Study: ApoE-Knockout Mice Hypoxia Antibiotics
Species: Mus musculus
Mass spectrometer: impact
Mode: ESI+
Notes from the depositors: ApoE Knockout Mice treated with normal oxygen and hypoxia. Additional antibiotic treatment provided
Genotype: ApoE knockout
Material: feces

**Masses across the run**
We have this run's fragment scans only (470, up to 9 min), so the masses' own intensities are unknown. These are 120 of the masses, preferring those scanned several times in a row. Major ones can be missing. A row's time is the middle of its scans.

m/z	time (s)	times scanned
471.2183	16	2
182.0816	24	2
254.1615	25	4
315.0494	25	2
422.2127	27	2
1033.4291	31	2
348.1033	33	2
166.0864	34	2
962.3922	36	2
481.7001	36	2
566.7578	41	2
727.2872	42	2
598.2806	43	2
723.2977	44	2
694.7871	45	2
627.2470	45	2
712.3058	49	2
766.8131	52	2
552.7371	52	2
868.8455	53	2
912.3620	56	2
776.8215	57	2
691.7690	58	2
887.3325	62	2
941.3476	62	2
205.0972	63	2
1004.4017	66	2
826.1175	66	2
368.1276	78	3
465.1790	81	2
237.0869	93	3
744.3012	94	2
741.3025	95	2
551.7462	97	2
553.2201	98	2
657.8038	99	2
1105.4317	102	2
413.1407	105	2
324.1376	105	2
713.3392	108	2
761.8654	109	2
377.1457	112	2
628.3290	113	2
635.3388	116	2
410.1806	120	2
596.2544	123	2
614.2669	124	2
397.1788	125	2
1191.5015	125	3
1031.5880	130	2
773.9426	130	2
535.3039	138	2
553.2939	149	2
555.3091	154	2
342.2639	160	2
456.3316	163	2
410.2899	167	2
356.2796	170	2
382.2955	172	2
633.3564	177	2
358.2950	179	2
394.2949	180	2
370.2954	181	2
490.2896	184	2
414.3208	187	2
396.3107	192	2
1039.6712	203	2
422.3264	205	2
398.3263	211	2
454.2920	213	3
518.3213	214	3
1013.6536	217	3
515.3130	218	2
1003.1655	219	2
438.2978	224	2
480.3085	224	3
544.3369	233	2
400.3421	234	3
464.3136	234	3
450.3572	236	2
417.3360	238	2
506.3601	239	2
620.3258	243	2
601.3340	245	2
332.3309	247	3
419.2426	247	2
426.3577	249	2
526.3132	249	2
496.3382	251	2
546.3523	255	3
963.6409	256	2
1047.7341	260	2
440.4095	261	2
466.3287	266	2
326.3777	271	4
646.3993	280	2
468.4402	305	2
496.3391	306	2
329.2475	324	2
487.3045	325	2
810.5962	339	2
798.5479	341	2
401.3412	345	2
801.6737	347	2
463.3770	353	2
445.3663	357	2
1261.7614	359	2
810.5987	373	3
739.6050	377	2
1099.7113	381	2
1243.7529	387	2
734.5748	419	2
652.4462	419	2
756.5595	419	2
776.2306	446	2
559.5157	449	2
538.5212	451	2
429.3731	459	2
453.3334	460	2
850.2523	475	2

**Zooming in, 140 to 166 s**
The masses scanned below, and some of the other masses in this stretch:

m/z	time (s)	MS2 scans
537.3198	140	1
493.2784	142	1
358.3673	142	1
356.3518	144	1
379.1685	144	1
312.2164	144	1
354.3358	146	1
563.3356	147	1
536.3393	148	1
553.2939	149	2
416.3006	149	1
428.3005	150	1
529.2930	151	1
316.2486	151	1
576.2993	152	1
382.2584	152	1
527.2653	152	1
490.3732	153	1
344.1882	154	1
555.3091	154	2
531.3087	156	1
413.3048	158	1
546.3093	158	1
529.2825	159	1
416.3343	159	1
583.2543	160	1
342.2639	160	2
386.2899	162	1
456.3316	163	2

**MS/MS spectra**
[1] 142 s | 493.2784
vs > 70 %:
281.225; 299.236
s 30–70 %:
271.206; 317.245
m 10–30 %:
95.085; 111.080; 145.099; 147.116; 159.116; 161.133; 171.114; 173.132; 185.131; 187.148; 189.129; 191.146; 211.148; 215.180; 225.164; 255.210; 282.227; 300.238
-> Best ion formula, uncertain: C27H41O8+. (p = 0.73). Class: Steroids and steroid derivatives.
Annotated peaks: 299.236: C21H31O+ loss of C6H10O7; 281.225: C21H29+; 271.206: C19H27O+; 255.210: C19H27+; 225.164: C17H21+; 215.180: C16H23+; 211.148: C16H19+; 187.148: C14H19+; 173.132: C13H17+; 161.133: C12H17+; 159.116: C12H15+; 147.116: C11H15+; 111.080: C7H11O+; 95.085: C7H11+
Candidates, with the chance of each: 0.09 CC(=O)C1CCC2C3CC=C4CC(OC5OC(C(=O)O)C(O)C(O)C5O)CCC4(C)C3CCC12C as [M+H]+ (in silico); 0.03 17alpha-hydroxypregnanolone glucuronide, CC(=O)C1(O)CCC2C3CCC4CC(OC5OC(C(=O)O)C(O)C(O)C5O)CCC4(C)C3CCC21C as [M+H-H2O]+; 0.88 none of these

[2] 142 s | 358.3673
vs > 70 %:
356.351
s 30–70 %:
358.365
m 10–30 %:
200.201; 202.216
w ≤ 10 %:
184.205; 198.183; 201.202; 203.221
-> C22H48NO2+; most likely C22H48NO2 as [M]+. No structure assigned.

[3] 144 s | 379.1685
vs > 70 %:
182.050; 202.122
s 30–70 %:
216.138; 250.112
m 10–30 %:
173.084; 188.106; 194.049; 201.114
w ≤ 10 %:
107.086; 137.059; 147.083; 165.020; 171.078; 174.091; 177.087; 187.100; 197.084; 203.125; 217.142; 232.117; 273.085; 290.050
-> Best ion formula, uncertain: C19H27N2O4S+. A better scan would help confirm this. (p = 0.73).
Annotated peaks: 250.112: C10H20NO4S+ loss of C9H7N; 216.138: C14H18NO+ loss of C5H9NO3S; 202.122: C13H16NO+ loss of C6H11NO3S; 201.114: C13H15NO+•; 197.084: C7H17O4S+ loss of C12H10N2; 194.049: C6H12NO4S+ loss of C13H15N; 188.106: C12H14NO+ loss of C7H13NO3S; 182.050: C8H10N2OS+•; 174.091: C11H12NO+; 173.084: C11H11NO+•; 107.086: C8H11+

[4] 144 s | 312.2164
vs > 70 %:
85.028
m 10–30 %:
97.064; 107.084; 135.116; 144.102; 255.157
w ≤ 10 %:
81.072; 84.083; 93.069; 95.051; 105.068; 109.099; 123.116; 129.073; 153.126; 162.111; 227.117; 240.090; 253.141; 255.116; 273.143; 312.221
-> acylcarnitine; CAR 10:2; C17H29NO4; [M+H]+.
Annotated peaks: 255.157: C14H23O4+ loss of C3H7N; 153.126: C10H17O+ loss of C7H13NO3; 144.102: C7H14NO2+ loss of C10H16O2; 135.116: C10H15+ loss of C7H15NO4; 123.116: C9H15+ loss of C8H15NO4; 97.064: C6H9O+; 93.069: C7H9+; 85.028: C4H5O2+

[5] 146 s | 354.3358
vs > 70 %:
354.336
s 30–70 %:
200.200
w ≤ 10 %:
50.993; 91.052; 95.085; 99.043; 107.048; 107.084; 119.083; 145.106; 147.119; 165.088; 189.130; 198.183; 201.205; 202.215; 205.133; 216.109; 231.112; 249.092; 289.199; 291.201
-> C22H44NO2+; most likely C22H43NO2 as [M+H]+. No structure assigned. (p = 0.73).
Annotated peaks: 354.336: precursor; 202.215: C12H28NO+ loss of C10H16O; 200.200: C12H26NO+ loss of C10H18O; 99.043: C5H7O2+; 95.085: C7H11+

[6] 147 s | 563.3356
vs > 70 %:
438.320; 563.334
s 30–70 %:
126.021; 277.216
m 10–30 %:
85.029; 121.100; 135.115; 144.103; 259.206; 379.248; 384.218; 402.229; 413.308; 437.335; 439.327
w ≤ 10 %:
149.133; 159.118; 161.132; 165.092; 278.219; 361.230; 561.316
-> Best ion formula, uncertain: C27H51N2O8S+. (p = 0.72).
Annotated peaks: 563.334: precursor; 439.327: C22H47O8+ loss of C5H4N2S; 438.320: C25H44NO5+ loss of C2H7NO3S; 437.335: C25H45N2O4+ loss of C2H6O4S; 413.308: C24H45O3S+ loss of C3H6N2O5; 402.229: C20H36NO5S+ loss of C7H15NO3; 379.248: C22H35O5+; 277.216: C18H29O2+; 259.206: C18H27O+; 161.132: C12H17+; 149.133: C11H17+; 126.021: C2H8NO3S+; 121.100: C9H13+; 85.029: C4H5O2+
Candidates for C27H50N2O8S [M+H]+, with the chance of each: 0.18 C[N+](C)(C)CC(CC(=O)[O-])OC(=O)CCCCCCCC=CCCCCCCCC(=O)NCCS(=O)(=O)O (in silico); 0.82 none of these

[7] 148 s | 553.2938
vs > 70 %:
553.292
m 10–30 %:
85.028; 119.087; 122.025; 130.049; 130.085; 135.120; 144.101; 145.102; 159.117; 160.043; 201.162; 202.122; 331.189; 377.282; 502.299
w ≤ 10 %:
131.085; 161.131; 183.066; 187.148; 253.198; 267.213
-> By mass alone: 159.117 C12H15+, 145.102 C11H13+, 131.085 C10H11+, 130.049 C5H8NO3+, 85.028 C4H5O2+. No confident formula. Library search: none.

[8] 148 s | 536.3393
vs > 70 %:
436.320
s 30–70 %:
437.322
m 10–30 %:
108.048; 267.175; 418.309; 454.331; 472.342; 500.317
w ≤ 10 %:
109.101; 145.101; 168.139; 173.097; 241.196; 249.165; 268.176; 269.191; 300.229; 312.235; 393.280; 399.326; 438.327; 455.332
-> Neutral losses: 2 H2O to 500.317. By mass alone: 168.139 C10H18NO+, 145.101 C11H13+, 109.101 C8H13+. No confident formula. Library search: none.

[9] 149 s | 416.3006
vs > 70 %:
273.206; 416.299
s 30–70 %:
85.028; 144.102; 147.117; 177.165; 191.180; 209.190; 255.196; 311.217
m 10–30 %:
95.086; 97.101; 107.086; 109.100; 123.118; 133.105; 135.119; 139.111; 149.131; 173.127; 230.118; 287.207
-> Fragments are those of a acylcarnitine. Mass fits CAR 15:1;O2, C22H41NO6, as [M+H]+.
Annotated peaks: 416.299: precursor; 273.206: C15H29O4+ loss of C7H13NO2; 255.196: C15H27O3+ loss of C7H15NO3; 209.190: C14H25O+; 191.180: C14H23+; 149.131: C11H17+; 147.117: C11H15+; 144.102: C7H14NO2+; 139.111: C9H15O+; 109.100: C8H13+; 107.086: C8H11+; 97.101: C7H13+; 95.086: C7H11+; 85.028: C4H5O2+

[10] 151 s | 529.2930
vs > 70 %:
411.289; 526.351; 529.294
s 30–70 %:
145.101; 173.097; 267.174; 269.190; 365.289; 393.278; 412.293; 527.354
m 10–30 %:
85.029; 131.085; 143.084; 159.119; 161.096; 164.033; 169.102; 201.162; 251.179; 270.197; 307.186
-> By mass alone: 169.102 C13H13+, 145.101 C11H13+, 131.085 C10H11+, 85.029 C4H5O2+. No confident formula. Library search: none.

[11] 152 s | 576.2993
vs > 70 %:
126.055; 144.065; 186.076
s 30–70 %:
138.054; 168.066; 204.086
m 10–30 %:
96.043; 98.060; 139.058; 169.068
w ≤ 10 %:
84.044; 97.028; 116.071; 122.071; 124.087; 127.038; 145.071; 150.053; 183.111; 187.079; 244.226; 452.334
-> Best ion formula, uncertain: C27H46NO12+. (p = 0.75).
Annotated peaks: 244.226: C14H30NO2+; 204.086: C8H14NO5+; 186.076: C8H12NO4+; 168.066: C8H10NO3+; 144.065: C6H10NO3+; 138.054: C7H8NO2+; 127.038: C6H7O3+; 126.055: C6H8NO2+; 116.071: C5H10NO2+; 98.060: C5H8NO+; 97.028: C5H5O2+; 84.044: C4H6NO+

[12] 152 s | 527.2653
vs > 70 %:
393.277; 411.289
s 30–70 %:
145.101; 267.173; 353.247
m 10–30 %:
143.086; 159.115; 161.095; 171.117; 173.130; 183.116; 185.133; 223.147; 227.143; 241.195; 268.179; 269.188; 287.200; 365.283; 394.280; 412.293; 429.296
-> C27H43O8S+; most likely C27H42O8S as [M+H]+. No structure assigned. (p = 0.73). Class: Steroids and steroid derivatives.
Annotated peaks: 365.283: C26H37O+; 353.247: C24H33O2+; 287.200: C19H27O2+; 267.173: C19H23O+; 241.195: C18H25+; 227.143: C16H19O+; 223.147: C17H19+; 185.133: C14H17+; 183.116: C14H15+; 171.117: C13H15+; 161.095: C11H13O+; 145.101: C11H13+; 143.086: C11H11+

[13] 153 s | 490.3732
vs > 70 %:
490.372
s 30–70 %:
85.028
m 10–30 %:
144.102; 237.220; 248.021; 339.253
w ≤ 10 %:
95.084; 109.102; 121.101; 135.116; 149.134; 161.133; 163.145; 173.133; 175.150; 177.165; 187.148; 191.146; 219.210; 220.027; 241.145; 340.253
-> Best ion formula, uncertain: C26H52NO7+. (p = 0.54).
Annotated peaks: 490.372: precursor; 241.145: C16H19NO+•; 237.220: C16H29O+; 219.210: C16H27+; 187.148: C14H19+; 177.165: C13H21+; 173.133: C13H17+; 161.133: C12H17+; 144.102: C7H14NO2+; 135.116: C10H15+; 121.101: C9H13+; 95.084: C7H11+; 85.028: C4H5O2+

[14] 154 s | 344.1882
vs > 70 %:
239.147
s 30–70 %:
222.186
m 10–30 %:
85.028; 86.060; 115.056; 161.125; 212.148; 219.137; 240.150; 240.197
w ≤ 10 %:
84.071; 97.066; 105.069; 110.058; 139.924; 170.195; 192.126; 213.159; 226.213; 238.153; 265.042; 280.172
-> Best ion formula, uncertain: C17H30NO4S+. A better scan would help confirm this. (p = 0.70).
Annotated peaks: 280.172: C16H26NOS+ loss of CH2O2 + H2O; 240.197: C14H26NO2+ loss of C3H4O2S; 239.147: C14H23OS+ loss of C3H7NO3; 222.186: C14H24NO+ loss of C3H6O3S; 219.137: C14H19O2+; 97.066: C6H9O+; 86.060: C4H8NO+; 85.028: C4H5O2+

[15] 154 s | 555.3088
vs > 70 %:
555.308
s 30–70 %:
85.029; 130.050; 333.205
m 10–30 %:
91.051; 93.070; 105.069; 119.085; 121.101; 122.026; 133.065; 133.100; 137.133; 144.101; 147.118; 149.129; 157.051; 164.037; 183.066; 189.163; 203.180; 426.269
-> Best ion formula, uncertain: C28H47N2O7S+. A better scan would help confirm this. (p = 0.76).
Annotated peaks: 555.308: precursor; 426.269: C23H40NO4S+ loss of C5H7NO3; 333.205: C20H29O4+; 203.180: C15H23+; 189.163: C14H21+; 157.051: C10H7NO+•; 144.101: C7H14NO2+; 137.133: C10H17+; 133.100: C10H13+; 133.065: C9H9O+; 130.050: C5H8NO3+; 121.101: C9H13+; 119.085: C9H11+; 93.070: C7H9+; 91.051: C2H7N2O2+; 85.029: C4H5O2+

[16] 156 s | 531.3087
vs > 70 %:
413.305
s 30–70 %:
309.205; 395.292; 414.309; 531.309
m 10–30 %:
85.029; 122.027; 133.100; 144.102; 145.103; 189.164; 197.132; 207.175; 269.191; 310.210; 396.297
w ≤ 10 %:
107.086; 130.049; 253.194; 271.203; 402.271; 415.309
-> Best ion formula, uncertain: C27H48O8P+. A better scan would help confirm this.

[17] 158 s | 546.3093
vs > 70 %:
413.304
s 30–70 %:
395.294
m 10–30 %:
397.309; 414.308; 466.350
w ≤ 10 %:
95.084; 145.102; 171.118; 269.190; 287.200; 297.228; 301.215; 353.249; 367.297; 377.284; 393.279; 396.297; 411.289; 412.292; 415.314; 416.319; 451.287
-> Best ion formula, uncertain: C27H48NO8S+. Another ion of the same compound would help confirm this. Much of the strong signal is not assigned to this ion.

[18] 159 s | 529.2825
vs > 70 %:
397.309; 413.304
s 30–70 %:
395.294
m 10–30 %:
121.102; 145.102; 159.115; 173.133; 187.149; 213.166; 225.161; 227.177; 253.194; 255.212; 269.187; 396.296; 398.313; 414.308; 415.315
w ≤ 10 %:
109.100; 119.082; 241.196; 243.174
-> The ion is C27H45O8S+. Much of the strong signal is not assigned to this ion.

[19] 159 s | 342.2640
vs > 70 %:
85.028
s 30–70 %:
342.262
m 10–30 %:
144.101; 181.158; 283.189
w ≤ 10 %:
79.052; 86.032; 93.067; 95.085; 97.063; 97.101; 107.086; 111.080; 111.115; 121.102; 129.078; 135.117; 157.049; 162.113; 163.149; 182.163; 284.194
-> Level 3: CAR 12:1 | C19H35NO4 | [M+H]+.
Annotated peaks: 342.262: precursor; 283.189: C16H27O4+ loss of C3H9N; 181.158: C12H21O+ loss of C7H15NO3; 163.149: C12H19+ loss of C7H17NO4; 157.049: C7H9O4+ loss of C12H27N; 144.101: C7H14NO2+ loss of C12H22O2; 135.117: C10H15+; 121.102: C9H13+; 111.080: C7H11O+; 107.086: C8H11+; 95.085: C7H11+; 85.028: C4H5O2+

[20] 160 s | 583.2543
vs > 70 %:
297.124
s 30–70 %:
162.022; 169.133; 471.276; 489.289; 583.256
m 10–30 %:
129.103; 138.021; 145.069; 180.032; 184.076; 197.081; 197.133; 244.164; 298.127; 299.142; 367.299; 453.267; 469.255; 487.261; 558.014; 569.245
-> Best ion formula, uncertain: C33H35N4O6+. (p = 0.56).
Annotated peaks: 583.256: precursor; 487.261: C30H35N2O4+ loss of C3N2O2; 453.267: C31H35NO2+•; 299.142: C22H19O+; 297.124: C17H17N2O3+; 244.164: C11H22N3O3+; 197.133: C15H17+; 197.081: C10H13O4+; 184.076: C12H10NO+; 169.133: C9H17N2O+; 129.103: C6H13N2O+

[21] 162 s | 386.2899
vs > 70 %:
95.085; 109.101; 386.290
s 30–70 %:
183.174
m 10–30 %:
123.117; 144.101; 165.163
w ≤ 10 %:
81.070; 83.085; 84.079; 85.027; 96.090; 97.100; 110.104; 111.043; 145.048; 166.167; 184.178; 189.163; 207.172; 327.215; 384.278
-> C21H40NO5+; most likely C21H39NO5 as [M+H]+. No structure assigned. (p = 0.84).
Annotated peaks: 386.290: precursor; 327.215: C18H31O5+ loss of C3H9N; 189.163: C14H21+; 183.174: C12H23O+; 165.163: C12H21+; 144.101: C7H14NO2+; 123.117: C9H15+; 109.101: C8H13+; 97.100: C7H13+; 95.085: C7H11+; 83.085: C6H11+; 81.070: C6H9+

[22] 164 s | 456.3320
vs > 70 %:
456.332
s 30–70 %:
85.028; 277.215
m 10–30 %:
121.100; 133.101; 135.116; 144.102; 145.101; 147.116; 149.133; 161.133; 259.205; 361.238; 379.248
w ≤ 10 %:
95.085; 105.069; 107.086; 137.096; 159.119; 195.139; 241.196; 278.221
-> Level 3: CAR 18:2;O2 | C25H45NO6 | [M+H]+.
Annotated peaks: 456.332: precursor; 379.248: C22H35O5+; 361.238: C22H33O4+; 277.215: C18H29O2+ loss of C7H17NO4; 241.196: C18H25+; 195.139: C12H19O2+; 161.133: C12H17+; 149.133: C11H17+; 147.116: C11H15+; 145.101: C11H13+; 144.102: C7H14NO2+; 137.096: C9H13O+; 135.116: C10H15+; 133.101: C10H13+; 121.100: C9H13+; 107.086: C8H11+; 105.069: C8H9+; 95.085: C7H11+; 85.028: C4H5O2+

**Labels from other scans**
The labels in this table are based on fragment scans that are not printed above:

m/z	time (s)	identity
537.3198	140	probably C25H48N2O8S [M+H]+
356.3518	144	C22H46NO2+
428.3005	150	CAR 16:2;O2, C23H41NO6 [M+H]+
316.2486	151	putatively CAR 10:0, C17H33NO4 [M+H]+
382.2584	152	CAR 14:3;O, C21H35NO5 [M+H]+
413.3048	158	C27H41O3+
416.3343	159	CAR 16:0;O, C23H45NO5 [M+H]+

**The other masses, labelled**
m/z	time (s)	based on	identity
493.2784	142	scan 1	tentatively C27H41O8+
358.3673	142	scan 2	probably C22H48NO2 [M]+
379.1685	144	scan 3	tentatively C19H27N2O4S+
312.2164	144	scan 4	CAR 10:2, C17H29NO4 [M+H]+
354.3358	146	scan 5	probably C22H43NO2 [M+H]+
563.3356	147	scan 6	tentatively C27H51N2O8S+
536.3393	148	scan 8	unassigned
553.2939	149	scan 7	unassigned
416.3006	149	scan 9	CAR 15:1;O2, C22H41NO6 [M+H]+
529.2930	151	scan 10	unassigned
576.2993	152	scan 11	tentatively C27H46NO12+
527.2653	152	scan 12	probably C27H42O8S [M+H]+
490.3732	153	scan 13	tentatively C26H52NO7+
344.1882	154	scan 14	tentatively C17H30NO4S+
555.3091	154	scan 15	tentatively C28H47N2O7S+
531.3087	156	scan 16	tentatively C27H48O8P+
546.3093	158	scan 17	tentatively C27H48NO8S+ (the spectrum may be mixed)
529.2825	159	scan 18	probably C27H45O8S+ (the spectrum may be mixed)
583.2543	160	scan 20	tentatively C33H35N4O6+
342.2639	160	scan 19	CAR 12:1, C19H35NO4 [M+H]+
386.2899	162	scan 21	probably C21H39NO5 [M+H]+
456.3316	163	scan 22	CAR 18:2;O2, C25H45NO6 [M+H]+